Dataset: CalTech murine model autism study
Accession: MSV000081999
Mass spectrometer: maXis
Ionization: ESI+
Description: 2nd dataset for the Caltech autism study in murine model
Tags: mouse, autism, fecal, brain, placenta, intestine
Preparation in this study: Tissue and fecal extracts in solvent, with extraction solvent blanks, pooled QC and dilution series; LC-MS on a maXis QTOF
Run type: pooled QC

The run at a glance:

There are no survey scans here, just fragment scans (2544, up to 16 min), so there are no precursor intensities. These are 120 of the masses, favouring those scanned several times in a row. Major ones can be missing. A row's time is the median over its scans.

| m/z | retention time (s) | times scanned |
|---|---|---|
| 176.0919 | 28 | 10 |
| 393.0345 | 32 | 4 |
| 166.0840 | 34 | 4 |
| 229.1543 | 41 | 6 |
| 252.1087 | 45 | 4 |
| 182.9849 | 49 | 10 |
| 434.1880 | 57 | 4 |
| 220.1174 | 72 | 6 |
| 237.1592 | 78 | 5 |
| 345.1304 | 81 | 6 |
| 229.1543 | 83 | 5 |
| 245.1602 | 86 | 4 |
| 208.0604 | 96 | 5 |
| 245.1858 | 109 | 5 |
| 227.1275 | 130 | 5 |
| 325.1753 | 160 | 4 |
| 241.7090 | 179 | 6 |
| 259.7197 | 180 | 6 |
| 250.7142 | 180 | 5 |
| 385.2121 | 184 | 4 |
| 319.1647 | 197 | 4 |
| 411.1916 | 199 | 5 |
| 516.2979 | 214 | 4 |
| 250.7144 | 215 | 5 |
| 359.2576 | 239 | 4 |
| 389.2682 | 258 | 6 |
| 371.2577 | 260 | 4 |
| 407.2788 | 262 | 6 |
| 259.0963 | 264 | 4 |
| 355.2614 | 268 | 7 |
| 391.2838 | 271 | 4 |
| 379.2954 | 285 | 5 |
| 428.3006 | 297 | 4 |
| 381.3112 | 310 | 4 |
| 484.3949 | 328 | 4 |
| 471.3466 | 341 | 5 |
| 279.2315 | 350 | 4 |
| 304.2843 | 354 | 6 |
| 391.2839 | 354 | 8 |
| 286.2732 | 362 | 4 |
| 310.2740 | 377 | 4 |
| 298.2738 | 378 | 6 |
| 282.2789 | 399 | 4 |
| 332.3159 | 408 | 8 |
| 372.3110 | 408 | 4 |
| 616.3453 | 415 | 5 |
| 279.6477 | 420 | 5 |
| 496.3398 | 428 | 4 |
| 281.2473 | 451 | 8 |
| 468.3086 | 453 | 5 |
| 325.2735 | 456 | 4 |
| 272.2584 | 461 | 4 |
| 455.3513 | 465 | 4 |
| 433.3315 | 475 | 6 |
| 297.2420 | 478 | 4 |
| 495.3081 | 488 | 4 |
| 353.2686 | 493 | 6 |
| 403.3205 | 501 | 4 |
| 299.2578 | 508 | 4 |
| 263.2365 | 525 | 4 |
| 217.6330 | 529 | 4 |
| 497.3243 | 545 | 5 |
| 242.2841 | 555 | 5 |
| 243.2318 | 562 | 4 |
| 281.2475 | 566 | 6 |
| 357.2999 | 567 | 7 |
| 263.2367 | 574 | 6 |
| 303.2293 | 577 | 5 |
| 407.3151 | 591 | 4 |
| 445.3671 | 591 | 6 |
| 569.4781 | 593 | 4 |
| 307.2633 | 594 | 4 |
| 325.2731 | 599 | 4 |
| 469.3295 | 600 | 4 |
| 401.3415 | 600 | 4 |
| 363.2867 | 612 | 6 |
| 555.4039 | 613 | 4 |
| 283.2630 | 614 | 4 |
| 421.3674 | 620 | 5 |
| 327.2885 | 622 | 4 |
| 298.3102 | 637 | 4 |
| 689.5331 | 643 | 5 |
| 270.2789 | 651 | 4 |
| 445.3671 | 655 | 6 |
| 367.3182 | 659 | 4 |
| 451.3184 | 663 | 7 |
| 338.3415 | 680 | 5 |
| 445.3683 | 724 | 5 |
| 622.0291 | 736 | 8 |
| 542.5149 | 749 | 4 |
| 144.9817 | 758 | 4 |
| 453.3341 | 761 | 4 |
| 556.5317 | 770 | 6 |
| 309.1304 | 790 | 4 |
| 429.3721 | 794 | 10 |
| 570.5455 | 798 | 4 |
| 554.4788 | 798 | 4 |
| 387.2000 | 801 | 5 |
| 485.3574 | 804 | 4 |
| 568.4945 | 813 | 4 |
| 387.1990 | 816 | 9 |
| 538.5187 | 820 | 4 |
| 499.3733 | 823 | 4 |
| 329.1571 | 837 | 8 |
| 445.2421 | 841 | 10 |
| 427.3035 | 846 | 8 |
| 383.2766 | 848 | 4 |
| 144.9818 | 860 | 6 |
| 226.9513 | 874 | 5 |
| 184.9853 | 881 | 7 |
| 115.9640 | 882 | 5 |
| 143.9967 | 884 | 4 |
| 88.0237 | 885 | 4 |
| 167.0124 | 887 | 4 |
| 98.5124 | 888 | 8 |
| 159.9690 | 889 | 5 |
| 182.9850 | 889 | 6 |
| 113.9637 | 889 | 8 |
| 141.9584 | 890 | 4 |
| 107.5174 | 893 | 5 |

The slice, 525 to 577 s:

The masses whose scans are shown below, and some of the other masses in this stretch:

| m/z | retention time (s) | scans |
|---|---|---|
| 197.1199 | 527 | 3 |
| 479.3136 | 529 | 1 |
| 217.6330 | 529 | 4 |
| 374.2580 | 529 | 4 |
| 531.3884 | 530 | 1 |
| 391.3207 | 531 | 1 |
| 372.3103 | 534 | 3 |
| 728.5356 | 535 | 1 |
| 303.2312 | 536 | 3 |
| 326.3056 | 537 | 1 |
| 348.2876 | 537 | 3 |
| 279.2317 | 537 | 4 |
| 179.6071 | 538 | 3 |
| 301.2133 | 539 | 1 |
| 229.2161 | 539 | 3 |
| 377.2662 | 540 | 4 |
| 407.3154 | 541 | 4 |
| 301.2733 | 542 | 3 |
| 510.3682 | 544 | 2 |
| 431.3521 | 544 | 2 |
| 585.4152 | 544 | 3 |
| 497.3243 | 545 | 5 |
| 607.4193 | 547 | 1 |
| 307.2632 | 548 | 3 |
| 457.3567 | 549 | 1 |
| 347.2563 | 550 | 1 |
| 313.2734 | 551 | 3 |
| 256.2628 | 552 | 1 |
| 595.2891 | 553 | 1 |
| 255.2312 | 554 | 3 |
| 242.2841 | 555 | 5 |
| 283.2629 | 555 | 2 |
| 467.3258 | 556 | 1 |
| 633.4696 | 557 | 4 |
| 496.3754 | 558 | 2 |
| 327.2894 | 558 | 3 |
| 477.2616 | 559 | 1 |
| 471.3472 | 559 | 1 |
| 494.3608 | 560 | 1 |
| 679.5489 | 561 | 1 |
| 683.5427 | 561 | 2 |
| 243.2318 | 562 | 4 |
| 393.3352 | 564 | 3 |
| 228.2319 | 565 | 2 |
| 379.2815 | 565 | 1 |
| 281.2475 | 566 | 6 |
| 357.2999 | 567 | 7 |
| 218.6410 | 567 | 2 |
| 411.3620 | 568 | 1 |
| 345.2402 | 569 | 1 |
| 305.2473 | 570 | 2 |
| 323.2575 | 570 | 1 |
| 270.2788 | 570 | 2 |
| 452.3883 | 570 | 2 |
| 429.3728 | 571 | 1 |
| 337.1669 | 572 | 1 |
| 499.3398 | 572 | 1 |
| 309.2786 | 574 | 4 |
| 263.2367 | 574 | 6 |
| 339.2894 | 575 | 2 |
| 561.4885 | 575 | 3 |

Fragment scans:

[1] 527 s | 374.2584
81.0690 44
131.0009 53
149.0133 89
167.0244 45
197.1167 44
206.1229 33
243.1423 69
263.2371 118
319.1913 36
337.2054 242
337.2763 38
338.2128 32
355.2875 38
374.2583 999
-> Small ions: 81.0690 C6H9+.

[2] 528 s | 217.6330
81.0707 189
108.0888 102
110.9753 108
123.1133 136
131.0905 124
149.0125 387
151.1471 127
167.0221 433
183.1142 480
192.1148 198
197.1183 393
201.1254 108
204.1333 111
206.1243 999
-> No annotation.

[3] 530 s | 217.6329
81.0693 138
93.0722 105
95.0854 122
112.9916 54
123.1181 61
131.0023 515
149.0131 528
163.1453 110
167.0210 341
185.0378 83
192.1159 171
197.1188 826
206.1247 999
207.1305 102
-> Unknown.

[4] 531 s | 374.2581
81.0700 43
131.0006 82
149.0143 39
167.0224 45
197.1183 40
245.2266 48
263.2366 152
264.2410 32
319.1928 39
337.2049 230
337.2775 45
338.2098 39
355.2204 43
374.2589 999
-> Small ions: 81.0700 C6H9+.

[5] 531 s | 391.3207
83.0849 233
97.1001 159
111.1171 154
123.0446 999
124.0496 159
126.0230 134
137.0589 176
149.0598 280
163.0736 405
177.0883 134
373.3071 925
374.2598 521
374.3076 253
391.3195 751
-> Ion C25H43O3+, likely [M+H]+ of C25H42O3; structure open.

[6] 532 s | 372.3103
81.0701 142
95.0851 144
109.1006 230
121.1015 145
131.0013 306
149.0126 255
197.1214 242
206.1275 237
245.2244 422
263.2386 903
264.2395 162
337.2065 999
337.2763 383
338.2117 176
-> Composition C21H42NO4+; not identified further. A better scan would help confirm this.

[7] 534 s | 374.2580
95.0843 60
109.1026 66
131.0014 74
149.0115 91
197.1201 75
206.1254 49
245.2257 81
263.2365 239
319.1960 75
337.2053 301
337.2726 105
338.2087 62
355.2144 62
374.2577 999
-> Unknown.

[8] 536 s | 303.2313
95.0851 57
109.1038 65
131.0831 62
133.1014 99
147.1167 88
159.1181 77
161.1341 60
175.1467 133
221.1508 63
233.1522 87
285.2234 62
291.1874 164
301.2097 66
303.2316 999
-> Composition C20H31O2+; not identified further.

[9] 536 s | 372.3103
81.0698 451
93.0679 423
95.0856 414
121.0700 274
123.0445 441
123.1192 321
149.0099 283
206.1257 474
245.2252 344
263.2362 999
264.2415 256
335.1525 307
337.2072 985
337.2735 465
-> Composition C21H42NO4+; not identified further. Some main peaks are unassigned, so the spectrum may be mixed.

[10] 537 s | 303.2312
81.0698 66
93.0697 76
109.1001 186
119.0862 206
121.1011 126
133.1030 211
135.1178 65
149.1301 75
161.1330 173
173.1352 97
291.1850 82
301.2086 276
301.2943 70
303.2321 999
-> Composition C20H31O2+; not identified further.

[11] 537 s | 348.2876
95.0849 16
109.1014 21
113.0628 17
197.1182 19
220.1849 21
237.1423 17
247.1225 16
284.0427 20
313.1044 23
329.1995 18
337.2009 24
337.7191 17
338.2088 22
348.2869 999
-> Composition C20H39NNaO2+; not identified further. Another ion of the same compound would help confirm this.

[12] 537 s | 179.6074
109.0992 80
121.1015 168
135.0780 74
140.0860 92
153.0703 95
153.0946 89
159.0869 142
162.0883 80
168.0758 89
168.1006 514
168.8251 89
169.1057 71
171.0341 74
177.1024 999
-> No confident match or formula.

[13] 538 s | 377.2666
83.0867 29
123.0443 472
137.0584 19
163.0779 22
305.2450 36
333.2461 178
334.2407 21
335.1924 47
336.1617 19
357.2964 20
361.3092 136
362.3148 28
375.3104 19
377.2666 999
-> Tentative composition C21H38NaO4+. A better scan would help confirm this.
Peak assignments:
m/z 123.0443 C7H7O2+
m/z 305.2450 C18H34NaO2+ (C3H4O2 lost)
m/z 377.2666 C21H38NaO4+ (precursor)

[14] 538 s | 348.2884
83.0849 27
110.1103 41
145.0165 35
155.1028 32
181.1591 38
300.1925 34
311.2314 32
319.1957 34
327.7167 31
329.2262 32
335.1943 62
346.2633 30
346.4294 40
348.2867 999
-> Small ions: 83.0849 C6H11+.

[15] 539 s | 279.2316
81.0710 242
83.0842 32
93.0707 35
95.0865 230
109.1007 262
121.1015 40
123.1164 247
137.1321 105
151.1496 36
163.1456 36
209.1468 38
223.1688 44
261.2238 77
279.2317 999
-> Ion C18H31O2+, likely [M+H]+ of C18H30O2; structure open. A better scan would help confirm this.
Peak assignments:
m/z 93.0707 C7H9+ (C11H22O2 lost)
m/z 109.1007 C8H13+ (C10H18O2 lost)
m/z 121.1015 C9H13+ (C9H18O2 lost)
m/z 123.1164 C9H15+ (C9H16O2 lost)
m/z 137.1321 C10H17+ (C8H14O2 lost)
m/z 223.1688 C14H23O2+ (C4H8 lost)
m/z 279.2317 C18H31O2+ (precursor)

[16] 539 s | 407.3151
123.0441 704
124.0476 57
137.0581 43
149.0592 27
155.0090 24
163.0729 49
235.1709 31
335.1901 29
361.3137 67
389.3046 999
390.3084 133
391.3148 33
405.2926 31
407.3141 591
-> Ion C25H43O4+, likely [M+H]+ of C25H42O4; structure open. A better scan would help confirm this.
Peak assignments:
m/z 123.0441 C7H7O2+
m/z 389.3046 C25H41O3+ (H2O lost)
m/z 407.3141 C25H43O4+ (precursor)

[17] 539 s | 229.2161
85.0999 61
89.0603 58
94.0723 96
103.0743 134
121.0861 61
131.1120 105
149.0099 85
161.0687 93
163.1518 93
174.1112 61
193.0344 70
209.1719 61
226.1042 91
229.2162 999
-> Composition C14H29O2+; not identified further. A better scan would help confirm this.

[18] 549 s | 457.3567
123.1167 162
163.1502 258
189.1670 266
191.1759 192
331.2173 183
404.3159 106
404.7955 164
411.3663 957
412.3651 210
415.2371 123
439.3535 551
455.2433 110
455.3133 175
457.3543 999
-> Small ions: 123.1167 C9H15+.

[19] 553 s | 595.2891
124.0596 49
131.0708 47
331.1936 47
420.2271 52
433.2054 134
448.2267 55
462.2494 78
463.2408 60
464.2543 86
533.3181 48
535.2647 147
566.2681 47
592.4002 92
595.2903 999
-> Small ions: 131.0708 C6H11O3+.

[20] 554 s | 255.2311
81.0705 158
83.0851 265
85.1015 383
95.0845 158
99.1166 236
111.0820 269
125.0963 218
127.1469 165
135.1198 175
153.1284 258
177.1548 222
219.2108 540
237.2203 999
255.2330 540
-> Composition C16H31O2+; not identified further.
Peak assignments:
m/z 81.0705 C6H9+ (C10H22O2 lost)
m/z 83.0851 C6H11+ (C10H20O2 lost)
m/z 85.1015 C6H13+ (C10H18O2 lost)
m/z 95.0845 C7H11+ (C9H20O2 lost)
m/z 99.1166 C7H15+ (C9H16O2 lost)
m/z 125.0963 C8H13O+ (C8H18O lost)
m/z 219.2108 C16H27+ (2 H2O lost)
m/z 237.2203 C16H29O+ (H2O lost)
m/z 255.2330 C16H31O2+ (precursor)

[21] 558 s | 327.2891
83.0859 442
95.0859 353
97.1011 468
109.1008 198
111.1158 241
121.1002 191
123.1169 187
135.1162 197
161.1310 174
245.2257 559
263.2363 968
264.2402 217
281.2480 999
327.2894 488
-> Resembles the [M+H]+ spectrum of FA 18:2 ethyl ester (m/z 309.2788); the precursor differs by +H2O. Ion formula C20H39O3+. Probably water added: a hydrated form, or a less dehydrated ion of the same compound; the site is not known. Treat the relationship as a lead only.
Peak assignments:
m/z 83.0859 C6H11+
m/z 95.0859 C7H11+
m/z 97.1011 C7H13+
m/z 109.1008 C8H13+
m/z 111.1158 C8H15+
m/z 121.1002 C9H13+
m/z 123.1169 C9H15+
m/z 135.1162 C10H15+
m/z 245.2257 C18H29+
m/z 263.2363 C18H31O+
m/z 281.2480 C18H33O2+ (C2H6O lost)
m/z 327.2894 C20H39O3+ (precursor)

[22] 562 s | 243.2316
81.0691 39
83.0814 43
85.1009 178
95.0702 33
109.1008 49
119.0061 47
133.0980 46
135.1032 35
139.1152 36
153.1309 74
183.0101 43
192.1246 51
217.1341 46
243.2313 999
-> Ion C15H31O2+, likely [M+H]+ of C15H30O2; structure open.

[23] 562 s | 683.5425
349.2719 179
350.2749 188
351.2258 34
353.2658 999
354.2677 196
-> Tentative composition C38H76NaO8+.
Peak assignments:
m/z 353.2658 C19H38NaO4+

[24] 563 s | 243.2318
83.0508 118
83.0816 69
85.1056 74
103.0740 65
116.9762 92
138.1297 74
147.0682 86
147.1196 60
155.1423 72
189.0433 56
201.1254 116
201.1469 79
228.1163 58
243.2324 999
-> Ion C15H31O2+, likely [M+H]+ of C15H30O2; structure open.

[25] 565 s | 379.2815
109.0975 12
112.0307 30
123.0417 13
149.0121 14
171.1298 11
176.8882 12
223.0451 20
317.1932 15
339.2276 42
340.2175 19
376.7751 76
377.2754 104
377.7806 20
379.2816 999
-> Composition C21H40NaO4+; not identified further. Another ion of the same compound would help confirm this.

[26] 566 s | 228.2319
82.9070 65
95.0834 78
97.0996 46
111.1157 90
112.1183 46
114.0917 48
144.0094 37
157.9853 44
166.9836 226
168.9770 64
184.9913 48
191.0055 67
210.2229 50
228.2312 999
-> Tentative composition C14H30NO+. A better scan would help confirm this.

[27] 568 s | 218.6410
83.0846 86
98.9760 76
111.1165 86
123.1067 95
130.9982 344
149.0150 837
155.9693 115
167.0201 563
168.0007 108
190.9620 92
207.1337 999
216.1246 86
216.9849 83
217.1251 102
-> Unknown.

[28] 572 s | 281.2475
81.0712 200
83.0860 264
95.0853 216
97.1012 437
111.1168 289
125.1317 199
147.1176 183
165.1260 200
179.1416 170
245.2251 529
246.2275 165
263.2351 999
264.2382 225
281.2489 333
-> Composition C18H33O2+; not identified further. A better scan would help confirm this.
Peak assignments:
m/z 83.0860 C6H11+ (C12H22O2 lost)
m/z 95.0853 C7H11+ (C11H22O2 lost)
m/z 97.1012 C7H13+ (C11H20O2 lost)
m/z 111.1168 C8H15+ (C10H18O2 lost)
m/z 125.1317 C9H17+ (C9H16O2 lost)
m/z 147.1176 C11H15+
m/z 245.2251 C18H29+ (2 H2O lost)
m/z 281.2489 C18H33O2+ (precursor)

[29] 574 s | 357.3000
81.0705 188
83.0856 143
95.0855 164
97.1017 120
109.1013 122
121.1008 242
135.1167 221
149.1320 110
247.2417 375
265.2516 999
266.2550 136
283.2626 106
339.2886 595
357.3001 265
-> [M+H]+ of MG 18:1, C21H40O4; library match, given at the level the spectrum supports. Class: monoacylglycerol.
Peak assignments:
m/z 81.0705 C6H9+
m/z 83.0856 C6H11+
m/z 95.0855 C7H11+
m/z 97.1017 C7H13+
m/z 109.1013 C8H13+
m/z 121.1008 C9H13+
m/z 135.1167 C10H15+
m/z 149.1320 C11H17+
m/z 247.2417 C18H31+
m/z 265.2516 C18H33O+ (C3H8O3 lost)
m/z 283.2626 C18H35O2+ (C3H6O2 lost)
m/z 339.2886 C21H39O3+ (H2O lost)
m/z 357.3001 C21H41O4+ (precursor)

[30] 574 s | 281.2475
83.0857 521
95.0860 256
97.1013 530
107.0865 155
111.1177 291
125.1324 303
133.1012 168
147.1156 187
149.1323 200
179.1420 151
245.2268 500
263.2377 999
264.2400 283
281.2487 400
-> Ion C18H33O2+, likely [M+H]+ of C18H32O2; structure open. Likely class: Fatty Acyls.
Peak assignments:
m/z 83.0857 C6H11+ (C12H22O2 lost)
m/z 95.0860 C7H11+ (C11H22O2 lost)
m/z 97.1013 C7H13+ (C11H20O2 lost)
m/z 111.1177 C8H15+ (C10H18O2 lost)
m/z 125.1324 C9H17+ (C9H16O2 lost)
m/z 133.1012 C10H13+
m/z 147.1156 C11H15+
m/z 149.1323 C11H17+ (C7H16O2 lost)
m/z 179.1420 C12H19O+ (C6H14O lost)
m/z 245.2268 C18H29+ (2 H2O lost)
m/z 263.2377 C18H31O+ (H2O lost)
m/z 281.2487 C18H33O2+ (precursor)

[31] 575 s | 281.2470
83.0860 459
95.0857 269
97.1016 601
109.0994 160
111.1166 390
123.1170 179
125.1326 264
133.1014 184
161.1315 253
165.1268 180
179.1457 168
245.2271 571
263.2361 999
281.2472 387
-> Ion C18H33O2+, likely [M+H]+ of C18H32O2; structure open. Likely class: Fatty Acyls.
Peak assignments:
m/z 83.0860 C6H11+ (C12H22O2 lost)
m/z 95.0857 C7H11+ (C11H22O2 lost)
m/z 97.1016 C7H13+ (C11H20O2 lost)
m/z 111.1166 C8H15+ (C10H18O2 lost)
m/z 123.1170 C9H15+ (C9H18O2 lost)
m/z 125.1326 C9H17+ (C9H16O2 lost)
m/z 133.1014 C10H13+
m/z 165.1268 C11H17O+ (C7H16O lost)
m/z 245.2271 C18H29+ (2 H2O lost)
m/z 263.2361 C18H31O+ (H2O lost)
m/z 281.2472 C18H33O2+ (precursor)

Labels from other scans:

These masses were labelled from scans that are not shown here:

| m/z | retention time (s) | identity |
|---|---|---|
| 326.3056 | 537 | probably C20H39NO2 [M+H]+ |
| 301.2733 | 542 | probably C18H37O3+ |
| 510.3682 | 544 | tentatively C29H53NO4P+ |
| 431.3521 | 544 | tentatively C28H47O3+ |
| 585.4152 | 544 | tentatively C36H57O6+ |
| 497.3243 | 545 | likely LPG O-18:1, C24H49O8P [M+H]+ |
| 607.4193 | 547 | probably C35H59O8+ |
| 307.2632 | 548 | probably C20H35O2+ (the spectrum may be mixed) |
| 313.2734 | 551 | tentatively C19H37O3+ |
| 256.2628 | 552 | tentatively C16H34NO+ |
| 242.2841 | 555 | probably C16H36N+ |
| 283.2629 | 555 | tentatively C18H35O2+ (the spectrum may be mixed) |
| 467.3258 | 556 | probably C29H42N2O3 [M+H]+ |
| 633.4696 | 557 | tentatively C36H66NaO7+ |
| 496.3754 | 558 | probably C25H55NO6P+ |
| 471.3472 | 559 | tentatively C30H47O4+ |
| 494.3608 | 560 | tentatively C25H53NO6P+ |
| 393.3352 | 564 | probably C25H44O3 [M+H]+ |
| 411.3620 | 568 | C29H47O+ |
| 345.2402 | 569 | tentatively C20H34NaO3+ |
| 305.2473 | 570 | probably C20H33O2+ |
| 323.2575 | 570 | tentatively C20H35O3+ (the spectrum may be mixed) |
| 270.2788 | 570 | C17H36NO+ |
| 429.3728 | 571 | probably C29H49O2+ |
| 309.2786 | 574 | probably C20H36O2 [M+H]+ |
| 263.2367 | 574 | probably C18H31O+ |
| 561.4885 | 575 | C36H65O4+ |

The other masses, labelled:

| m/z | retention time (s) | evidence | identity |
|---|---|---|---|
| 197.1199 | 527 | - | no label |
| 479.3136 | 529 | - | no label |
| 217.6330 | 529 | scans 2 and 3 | no label |
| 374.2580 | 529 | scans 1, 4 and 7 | no label |
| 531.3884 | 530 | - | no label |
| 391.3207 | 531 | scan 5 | probably C25H42O3 [M+H]+ |
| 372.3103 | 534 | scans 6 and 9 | probably C21H42NO4+ |
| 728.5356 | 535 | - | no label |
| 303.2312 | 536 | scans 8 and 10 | probably C20H31O2+ |
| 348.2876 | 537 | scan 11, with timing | probably [M+Na]+ of the molecule that gives 326.3056 (C20H39NO2) |
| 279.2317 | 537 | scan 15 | probably C18H30O2 [M+H]+ |
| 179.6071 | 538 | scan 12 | no label |
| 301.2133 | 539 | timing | probably [M+Na]+ of the molecule that gives 279.2317 (C18H30O2) |
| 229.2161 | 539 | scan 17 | probably C14H29O2+ |
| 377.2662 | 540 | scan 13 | tentatively C21H38NaO4+ |
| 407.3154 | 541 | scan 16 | probably C25H42O4 [M+H]+ |
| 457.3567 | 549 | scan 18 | no label |
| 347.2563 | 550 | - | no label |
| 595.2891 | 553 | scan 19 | no label |
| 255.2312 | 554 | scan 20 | C16H31O2+ |
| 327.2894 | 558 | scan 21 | C20H39O3+ |
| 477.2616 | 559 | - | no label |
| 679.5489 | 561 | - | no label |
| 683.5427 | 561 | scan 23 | tentatively C38H76NaO8+ |
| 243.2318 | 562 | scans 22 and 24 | probably C15H30O2 [M+H]+ |
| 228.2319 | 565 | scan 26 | tentatively C14H30NO+ |
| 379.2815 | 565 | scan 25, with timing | probably [M+Na]+ of the molecule that gives 357.2999 (putatively MG 18:1) |
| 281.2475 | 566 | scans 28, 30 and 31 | probably C18H32O2 [M+H]+ |
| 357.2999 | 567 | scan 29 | putatively MG 18:1, C21H40O4 [M+H]+ |
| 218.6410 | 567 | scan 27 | no label |
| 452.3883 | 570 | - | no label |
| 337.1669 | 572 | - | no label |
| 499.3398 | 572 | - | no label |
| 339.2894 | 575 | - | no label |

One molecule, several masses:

- At 537 s, 2 masses probably come from one molecule, C20H39NO2: 326.3056 [M+H]+ and 348.2876 [M+Na]+.
- At 537 s, 2 masses probably come from one molecule, C18H30O2: 279.2317 [M+H]+ and 301.2133 [M+Na]+.
- At 567 s, 2 masses probably come from one molecule, putatively MG 18:1 (C21H40O4): 357.2999 [M+H]+ and 379.2815 [M+Na]+.